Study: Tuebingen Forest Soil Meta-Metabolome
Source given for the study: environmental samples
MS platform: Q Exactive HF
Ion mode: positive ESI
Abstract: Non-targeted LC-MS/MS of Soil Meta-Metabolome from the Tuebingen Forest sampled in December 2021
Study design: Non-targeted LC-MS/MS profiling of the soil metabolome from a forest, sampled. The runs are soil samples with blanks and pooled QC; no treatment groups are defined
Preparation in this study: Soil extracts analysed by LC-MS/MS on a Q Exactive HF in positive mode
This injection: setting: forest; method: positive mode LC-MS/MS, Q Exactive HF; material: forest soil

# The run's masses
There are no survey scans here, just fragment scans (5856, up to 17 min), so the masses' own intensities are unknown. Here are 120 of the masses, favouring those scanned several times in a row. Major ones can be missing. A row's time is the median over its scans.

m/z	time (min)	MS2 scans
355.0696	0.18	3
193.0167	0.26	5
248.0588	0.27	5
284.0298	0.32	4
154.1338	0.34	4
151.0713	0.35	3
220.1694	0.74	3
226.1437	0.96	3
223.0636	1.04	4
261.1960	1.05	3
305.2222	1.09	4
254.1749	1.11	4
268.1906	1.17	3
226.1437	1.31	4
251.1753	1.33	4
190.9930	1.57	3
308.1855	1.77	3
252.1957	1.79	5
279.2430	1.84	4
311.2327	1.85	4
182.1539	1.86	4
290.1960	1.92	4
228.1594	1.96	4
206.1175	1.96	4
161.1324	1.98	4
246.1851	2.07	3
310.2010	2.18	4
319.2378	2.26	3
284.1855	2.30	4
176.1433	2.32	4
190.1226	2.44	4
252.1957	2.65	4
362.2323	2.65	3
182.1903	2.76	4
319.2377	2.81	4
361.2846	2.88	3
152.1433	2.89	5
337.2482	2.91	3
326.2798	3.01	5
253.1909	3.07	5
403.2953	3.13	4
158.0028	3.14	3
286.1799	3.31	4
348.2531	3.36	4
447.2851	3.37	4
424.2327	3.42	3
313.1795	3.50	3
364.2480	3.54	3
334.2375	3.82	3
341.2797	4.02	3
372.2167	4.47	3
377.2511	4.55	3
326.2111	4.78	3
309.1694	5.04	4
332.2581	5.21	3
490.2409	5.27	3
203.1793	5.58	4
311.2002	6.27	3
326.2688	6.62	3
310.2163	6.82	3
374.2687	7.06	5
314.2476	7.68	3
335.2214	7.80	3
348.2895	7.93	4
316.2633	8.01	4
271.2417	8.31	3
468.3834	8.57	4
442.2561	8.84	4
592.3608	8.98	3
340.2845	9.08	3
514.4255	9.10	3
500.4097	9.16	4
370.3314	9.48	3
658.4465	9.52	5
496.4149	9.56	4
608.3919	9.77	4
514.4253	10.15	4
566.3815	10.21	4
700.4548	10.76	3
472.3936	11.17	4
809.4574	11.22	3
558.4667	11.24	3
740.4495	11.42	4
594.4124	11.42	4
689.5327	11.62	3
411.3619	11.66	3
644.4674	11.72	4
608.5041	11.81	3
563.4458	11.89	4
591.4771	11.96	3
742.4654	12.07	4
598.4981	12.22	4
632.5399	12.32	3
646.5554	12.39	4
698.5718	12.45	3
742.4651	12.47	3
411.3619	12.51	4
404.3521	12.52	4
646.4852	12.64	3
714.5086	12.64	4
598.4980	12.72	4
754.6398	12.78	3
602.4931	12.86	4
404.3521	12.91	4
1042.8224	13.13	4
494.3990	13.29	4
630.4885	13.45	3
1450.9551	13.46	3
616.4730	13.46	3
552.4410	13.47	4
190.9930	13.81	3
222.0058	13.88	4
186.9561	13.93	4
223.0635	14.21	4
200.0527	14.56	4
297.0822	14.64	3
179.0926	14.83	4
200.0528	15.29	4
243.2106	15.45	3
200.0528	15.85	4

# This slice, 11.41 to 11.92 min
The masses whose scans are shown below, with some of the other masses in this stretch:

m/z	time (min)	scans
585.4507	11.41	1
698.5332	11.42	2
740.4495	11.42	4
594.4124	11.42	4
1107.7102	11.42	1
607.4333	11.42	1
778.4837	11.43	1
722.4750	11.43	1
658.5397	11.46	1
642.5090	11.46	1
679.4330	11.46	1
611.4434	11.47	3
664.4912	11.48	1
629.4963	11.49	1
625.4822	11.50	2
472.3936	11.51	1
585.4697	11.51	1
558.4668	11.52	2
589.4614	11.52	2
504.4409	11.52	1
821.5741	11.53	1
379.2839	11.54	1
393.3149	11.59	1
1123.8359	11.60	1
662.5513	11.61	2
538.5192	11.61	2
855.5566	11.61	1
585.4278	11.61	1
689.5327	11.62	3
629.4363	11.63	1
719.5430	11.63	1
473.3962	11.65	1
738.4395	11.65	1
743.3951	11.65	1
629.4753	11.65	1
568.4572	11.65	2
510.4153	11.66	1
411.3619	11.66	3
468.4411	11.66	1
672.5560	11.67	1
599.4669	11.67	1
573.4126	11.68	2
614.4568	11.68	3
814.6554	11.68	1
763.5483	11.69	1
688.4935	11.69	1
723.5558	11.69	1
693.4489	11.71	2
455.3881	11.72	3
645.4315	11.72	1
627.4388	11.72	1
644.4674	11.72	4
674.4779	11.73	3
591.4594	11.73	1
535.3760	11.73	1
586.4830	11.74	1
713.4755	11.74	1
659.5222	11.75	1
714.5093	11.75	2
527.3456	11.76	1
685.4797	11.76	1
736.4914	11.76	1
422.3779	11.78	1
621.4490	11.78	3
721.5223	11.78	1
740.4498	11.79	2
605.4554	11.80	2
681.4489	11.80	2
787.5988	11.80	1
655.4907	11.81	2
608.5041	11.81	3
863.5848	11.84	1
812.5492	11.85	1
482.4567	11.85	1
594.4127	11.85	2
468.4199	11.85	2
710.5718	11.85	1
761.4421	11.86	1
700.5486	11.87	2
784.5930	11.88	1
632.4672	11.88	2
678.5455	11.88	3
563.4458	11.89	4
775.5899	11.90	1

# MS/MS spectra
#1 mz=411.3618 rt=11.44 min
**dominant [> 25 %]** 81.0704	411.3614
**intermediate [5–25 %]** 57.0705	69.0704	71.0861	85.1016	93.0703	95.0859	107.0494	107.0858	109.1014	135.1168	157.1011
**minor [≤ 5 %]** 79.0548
Composition C29H47O+; not identified further. Likely class: Steroids and steroid derivatives.

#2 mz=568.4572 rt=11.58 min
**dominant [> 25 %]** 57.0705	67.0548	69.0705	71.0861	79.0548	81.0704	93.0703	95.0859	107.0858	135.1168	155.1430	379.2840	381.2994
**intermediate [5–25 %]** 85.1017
Lipid: TG 30:2 (C33H58O6, [M+NH4]+).

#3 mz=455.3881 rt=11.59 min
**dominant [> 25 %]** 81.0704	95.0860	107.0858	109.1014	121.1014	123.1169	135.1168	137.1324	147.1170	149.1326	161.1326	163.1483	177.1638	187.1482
Composition C31H51O2+; not identified further. Likely class: Prenol lipids.

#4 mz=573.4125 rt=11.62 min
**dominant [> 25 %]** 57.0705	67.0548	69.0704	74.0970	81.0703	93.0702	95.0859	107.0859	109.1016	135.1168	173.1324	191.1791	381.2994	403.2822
Comes out with scan 2, and the two masses fit one molecule, C33H58O6, as [M+NH4]+ there and [M+Na]+ here. The ion is then C33H58NaO6+.

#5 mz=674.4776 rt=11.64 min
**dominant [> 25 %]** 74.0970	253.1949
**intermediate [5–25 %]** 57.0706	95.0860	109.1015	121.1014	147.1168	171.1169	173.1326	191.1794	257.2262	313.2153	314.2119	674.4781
Small ions: 109.1015 C8H13+, 95.0860 C7H11+. Formula: undetermined. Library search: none.

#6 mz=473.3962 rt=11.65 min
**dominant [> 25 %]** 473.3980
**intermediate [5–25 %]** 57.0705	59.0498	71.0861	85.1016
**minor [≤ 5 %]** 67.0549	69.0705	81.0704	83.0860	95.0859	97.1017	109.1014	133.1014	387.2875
Small ions: 109.1014 C8H13+, 95.0859 C7H11+, 85.1016 C6H13+, 83.0860 C6H11+, 81.0704 C6H9+. Formula: undetermined. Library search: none.

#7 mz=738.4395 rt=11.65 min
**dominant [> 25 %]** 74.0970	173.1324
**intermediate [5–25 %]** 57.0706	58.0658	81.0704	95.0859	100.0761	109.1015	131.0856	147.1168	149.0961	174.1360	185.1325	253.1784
Small ions: 149.0961 C10H13O+, 109.1015 C8H13+, 100.0761 C5H10NO+, 95.0859 C7H11+. Formula: undetermined. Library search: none.

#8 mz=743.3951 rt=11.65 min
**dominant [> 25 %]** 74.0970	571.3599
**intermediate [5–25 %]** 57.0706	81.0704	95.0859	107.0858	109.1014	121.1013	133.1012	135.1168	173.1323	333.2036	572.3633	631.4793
Small ions: 109.1014 C8H13+, 107.0858 C8H11+, 95.0859 C7H11+, 81.0704 C6H9+. Formula: undetermined. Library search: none.

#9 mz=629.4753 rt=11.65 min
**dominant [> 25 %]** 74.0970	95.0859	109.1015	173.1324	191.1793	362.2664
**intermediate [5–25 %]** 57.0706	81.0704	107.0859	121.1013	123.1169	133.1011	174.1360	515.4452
Best ion formula, uncertain: C37H66NaO6+. The call may need more than this one scan.

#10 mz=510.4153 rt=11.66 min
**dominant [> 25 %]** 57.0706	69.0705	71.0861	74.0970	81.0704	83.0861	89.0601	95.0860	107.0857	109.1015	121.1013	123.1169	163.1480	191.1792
Ion C30H56NO5+, likely [M+H]+ of C30H55NO5; structure open.

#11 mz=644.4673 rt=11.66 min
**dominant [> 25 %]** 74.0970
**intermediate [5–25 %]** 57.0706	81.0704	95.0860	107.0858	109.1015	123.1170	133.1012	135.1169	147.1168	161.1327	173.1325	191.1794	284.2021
Best ion formula, uncertain: C42H62NO4+.

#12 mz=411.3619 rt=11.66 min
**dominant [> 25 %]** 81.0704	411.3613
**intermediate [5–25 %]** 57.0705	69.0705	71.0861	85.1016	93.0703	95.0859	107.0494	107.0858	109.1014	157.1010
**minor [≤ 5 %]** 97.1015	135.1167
Assigned ions: 107.0494 C7H7O+, 95.0859 C7H11+, 81.0704 C6H9+, 71.0861 C5H11+, 69.0705 C5H9+, 57.0705 C4H9+. Composition C29H47O+; not identified further. Likely class: Steroids and steroid derivatives.

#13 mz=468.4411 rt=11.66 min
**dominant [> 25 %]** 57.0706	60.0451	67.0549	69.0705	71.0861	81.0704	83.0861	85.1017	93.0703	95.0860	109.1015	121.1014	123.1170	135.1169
Best ion formula, uncertain: C29H58NO3+.

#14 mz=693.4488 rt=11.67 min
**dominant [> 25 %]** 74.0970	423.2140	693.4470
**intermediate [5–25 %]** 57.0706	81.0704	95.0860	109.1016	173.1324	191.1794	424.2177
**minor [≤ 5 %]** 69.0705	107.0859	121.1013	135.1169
Small ions: 109.1016 C8H13+, 95.0860 C7H11+, 81.0704 C6H9+. Formula: undetermined. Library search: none.

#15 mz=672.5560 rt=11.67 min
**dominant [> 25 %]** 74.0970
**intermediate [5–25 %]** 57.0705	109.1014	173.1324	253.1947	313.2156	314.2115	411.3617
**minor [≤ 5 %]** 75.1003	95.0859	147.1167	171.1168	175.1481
Tentative formulas, best first: C42H74NO5+, score 0.85. Under C42H74NO5+: assigned product ions: 253.1947 C19H25+, 57.0705 C4H9+. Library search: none.

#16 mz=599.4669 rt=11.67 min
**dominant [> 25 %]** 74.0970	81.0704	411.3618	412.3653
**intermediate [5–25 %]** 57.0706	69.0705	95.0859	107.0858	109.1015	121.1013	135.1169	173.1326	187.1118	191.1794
Best ion formula, uncertain: C38H63O5+.

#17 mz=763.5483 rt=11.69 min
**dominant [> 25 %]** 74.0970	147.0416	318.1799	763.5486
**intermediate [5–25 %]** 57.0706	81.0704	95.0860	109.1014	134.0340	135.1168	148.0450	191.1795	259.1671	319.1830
Small ions: 109.1014 C8H13+, 95.0860 C7H11+, 81.0704 C6H9+. Formula: undetermined. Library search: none.

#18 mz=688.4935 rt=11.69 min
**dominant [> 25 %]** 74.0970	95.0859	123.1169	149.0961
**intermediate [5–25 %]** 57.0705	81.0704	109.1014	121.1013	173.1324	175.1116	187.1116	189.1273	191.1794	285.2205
Small ions: 149.0961 C10H13O+, 109.1014 C8H13+, 95.0859 C7H11+, 81.0704 C6H9+. Formula: undetermined. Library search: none.

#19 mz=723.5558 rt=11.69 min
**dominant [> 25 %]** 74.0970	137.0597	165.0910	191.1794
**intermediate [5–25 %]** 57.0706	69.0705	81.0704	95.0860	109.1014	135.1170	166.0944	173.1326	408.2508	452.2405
Small ions: 137.0597 C8H9O2+, 109.1014 C8H13+, 95.0860 C7H11+. Formula: undetermined. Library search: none.

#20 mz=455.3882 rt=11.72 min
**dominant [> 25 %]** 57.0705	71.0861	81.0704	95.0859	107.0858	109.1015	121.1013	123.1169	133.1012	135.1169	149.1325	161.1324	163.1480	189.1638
Composition C31H51O2+; not identified further. Likely class: Prenol lipids.

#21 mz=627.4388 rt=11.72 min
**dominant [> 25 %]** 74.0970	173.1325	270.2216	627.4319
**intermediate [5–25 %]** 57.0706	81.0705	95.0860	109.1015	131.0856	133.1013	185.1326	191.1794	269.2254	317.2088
Small ions: 109.1015 C8H13+, 95.0860 C7H11+. Formula: undetermined. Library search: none.

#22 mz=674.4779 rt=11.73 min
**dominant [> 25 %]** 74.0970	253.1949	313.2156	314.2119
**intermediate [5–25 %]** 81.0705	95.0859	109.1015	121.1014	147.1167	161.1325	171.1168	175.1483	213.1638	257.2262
Small ions: 109.1015 C8H13+, 95.0859 C7H11+. Formula: undetermined. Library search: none.

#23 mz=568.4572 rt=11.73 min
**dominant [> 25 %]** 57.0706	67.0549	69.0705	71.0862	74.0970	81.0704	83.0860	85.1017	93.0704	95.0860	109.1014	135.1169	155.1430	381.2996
Assigned product ions: 74.0970 C4H12N+, 69.0705 C5H9+. Best ion formula, uncertain: C33H62NO6+.

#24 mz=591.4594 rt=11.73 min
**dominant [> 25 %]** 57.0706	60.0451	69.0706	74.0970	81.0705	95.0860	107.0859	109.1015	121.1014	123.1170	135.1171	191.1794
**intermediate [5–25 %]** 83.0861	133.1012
Small ions: 109.1015 C8H13+, 107.0859 C8H11+, 95.0860 C7H11+, 83.0861 C6H11+. Formula: undetermined. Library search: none.

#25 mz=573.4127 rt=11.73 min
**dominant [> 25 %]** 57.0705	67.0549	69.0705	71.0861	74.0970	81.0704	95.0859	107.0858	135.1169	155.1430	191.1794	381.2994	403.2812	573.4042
Appears at about the same time as scan 2, and together they fit one molecule, C33H58O6, as [M+NH4]+ there and [M+Na]+ here. Without that clue: Small ions: 155.1430 C10H19O+, 107.0858 C8H11+, 95.0859 C7H11+, 81.0704 C6H9+, 74.0970 C4H12N+. Formula: undetermined. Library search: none.

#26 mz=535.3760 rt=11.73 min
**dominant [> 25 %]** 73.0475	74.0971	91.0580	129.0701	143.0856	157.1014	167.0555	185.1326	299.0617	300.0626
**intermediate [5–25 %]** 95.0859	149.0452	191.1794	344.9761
Small ions: 143.0856 C11H11+, 129.0701 C10H9+, 95.0859 C7H11+. Formula: undetermined. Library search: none.

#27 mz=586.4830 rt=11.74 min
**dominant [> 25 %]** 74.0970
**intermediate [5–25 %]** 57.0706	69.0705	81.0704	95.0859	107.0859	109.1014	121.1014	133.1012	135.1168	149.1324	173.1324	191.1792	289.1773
Small ions: 109.1014 C8H13+, 107.0859 C8H11+, 95.0859 C7H11+, 81.0704 C6H9+. Formula: undetermined. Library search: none.

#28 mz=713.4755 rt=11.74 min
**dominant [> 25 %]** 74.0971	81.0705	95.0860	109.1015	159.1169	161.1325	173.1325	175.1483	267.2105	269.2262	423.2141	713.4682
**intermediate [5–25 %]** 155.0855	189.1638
Small ions: 155.0855 C12H11+, 109.1015 C8H13+, 95.0860 C7H11+. Formula: undetermined. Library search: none.

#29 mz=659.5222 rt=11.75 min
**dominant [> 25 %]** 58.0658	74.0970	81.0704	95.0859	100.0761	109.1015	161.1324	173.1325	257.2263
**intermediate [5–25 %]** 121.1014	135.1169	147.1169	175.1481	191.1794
Best ion formula, uncertain: C39H72NaO6+. The call may need more than this one scan.

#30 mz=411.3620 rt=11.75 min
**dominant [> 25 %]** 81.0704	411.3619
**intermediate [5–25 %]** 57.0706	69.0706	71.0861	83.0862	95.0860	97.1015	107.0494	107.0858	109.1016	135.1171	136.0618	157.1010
Ion C29H47O+, likely [M+H]+ of C29H46O; structure open. Likely class: Steroids and steroid derivatives.
Ranked candidates: Stigmasta-3,5-dien-7-one, CCC(CCC(C)C1CCC2C3C(=O)C=C4C=CCCC4(C)C3CCC12C)C(C)C as [M+H]+, p=0.32 | CCC(CCC(C)C1CCC2C3C(=O)C=C4CC(O)CCC4(C)C3CCC12C)C(C)C as [M+H-H2O]+, p=0.06 | Stigmasta-4,6-dien-3-one, CCC(CCC(C)C1CCC2C3C=CC4=CC(=O)CCC4(C)C3CCC12C)C(C)C as [M+H]+, p=0.04 | something else, p=0.58

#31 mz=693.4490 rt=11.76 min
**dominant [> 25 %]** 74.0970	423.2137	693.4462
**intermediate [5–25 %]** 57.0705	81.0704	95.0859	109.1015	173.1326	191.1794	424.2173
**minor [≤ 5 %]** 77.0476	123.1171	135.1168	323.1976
Small ions: 109.1015 C8H13+, 95.0859 C7H11+, 81.0704 C6H9+. Formula: undetermined. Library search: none.

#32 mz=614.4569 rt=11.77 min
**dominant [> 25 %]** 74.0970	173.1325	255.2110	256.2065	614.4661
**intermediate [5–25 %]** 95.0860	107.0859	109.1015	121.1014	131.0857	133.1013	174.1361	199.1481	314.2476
Tentative formulas, best first: C41H60NO3+, score 0.62. Under C41H60NO3+: assigned product ions: 256.2065 C18H26N+, 255.2110 C19H27+. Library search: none.

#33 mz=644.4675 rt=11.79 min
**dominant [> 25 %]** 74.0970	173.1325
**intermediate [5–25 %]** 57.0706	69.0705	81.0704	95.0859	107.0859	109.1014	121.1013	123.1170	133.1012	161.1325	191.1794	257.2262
Best ion formula, uncertain: C42H62NO4+.

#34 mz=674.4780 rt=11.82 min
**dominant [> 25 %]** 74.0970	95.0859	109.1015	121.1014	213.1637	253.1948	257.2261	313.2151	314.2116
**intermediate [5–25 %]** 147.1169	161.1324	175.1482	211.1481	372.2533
Small ions: 109.1015 C8H13+, 95.0859 C7H11+. Formula: undetermined. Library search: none.

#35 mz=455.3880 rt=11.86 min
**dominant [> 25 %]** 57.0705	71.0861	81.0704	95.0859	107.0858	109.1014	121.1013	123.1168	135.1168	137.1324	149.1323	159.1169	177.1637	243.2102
Assigned product ions: 177.1637 C13H21+, 109.1014 C8H13+, 95.0859 C7H11+, 81.0704 C6H9+. Composition C31H51O2+; not identified further. Likely class: Prenol lipids.

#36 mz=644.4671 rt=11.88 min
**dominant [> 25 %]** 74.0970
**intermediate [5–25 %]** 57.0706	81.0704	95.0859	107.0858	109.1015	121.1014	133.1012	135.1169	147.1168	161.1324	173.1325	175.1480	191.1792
Fragments: 109.1015 C8H13+, 95.0859 C7H11+, 74.0970 C4H12N+. Best ion formula, uncertain: C42H62NO4+.

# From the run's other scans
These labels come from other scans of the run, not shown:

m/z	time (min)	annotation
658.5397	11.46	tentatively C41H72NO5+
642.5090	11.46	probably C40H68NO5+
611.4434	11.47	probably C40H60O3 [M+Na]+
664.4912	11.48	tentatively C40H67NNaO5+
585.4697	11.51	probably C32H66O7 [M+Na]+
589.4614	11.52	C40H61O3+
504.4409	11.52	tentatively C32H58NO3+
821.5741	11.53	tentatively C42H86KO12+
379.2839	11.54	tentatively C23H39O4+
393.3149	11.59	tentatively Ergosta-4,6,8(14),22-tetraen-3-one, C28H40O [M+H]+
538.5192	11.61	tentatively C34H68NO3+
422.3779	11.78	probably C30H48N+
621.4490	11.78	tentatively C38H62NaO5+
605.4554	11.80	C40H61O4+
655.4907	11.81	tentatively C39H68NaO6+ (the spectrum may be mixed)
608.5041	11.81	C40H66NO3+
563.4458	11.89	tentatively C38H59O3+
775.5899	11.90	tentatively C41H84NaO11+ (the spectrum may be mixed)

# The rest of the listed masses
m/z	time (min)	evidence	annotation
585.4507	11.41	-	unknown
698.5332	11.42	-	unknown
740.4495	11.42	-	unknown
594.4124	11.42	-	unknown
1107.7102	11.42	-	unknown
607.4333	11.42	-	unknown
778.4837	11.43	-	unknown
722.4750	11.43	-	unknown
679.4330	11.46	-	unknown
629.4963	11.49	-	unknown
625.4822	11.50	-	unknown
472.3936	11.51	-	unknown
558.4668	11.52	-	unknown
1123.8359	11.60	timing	probably [2M+Na]+ of the molecule that gives 568.4572 (TG 30:2)
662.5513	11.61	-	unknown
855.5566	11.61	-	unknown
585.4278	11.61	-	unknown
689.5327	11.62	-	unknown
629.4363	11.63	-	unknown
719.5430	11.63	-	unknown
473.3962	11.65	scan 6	unknown
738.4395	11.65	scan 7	unknown
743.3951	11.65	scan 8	unknown
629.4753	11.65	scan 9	tentatively C37H66NaO6+
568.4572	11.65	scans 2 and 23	TG 30:2, C33H58O6 [M+NH4]+
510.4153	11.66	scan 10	probably C30H55NO5 [M+H]+
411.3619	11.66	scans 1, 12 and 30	probably C29H46O [M+H]+
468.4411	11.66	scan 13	tentatively C29H58NO3+
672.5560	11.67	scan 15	unknown
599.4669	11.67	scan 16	tentatively C38H63O5+
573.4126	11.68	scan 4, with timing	probably [M+Na]+ of the molecule that gives 568.4572 (TG 30:2)
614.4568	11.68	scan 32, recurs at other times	unknown (perhaps background, or a peak's tail)
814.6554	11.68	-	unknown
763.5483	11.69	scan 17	unknown
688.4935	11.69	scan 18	unknown
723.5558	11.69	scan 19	unknown
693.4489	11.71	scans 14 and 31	unknown
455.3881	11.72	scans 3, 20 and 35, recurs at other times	C31H51O2+ (perhaps background, or a peak's tail)
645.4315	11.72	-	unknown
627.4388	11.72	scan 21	unknown
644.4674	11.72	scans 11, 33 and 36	tentatively C42H62NO4+
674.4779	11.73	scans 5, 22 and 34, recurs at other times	unknown (perhaps background, or a peak's tail)
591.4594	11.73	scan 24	unknown
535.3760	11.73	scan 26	unknown
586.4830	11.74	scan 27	unknown
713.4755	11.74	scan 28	unknown
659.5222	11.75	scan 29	tentatively C39H72NaO6+
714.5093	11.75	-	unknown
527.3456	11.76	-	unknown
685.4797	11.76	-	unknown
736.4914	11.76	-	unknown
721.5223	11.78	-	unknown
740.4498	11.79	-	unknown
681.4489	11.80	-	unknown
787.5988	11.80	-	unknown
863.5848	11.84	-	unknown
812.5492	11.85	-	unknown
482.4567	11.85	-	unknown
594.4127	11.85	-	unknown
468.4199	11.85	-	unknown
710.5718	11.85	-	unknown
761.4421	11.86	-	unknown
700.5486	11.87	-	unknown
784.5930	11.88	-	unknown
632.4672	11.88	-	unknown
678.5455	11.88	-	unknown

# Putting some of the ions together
- At 11.65 min, 3 masses probably come from one molecule, TG 30:2 (C33H58O6): 568.4572 [M+NH4]+, 573.4126 [M+Na]+ and 1123.8359 [2M+Na]+.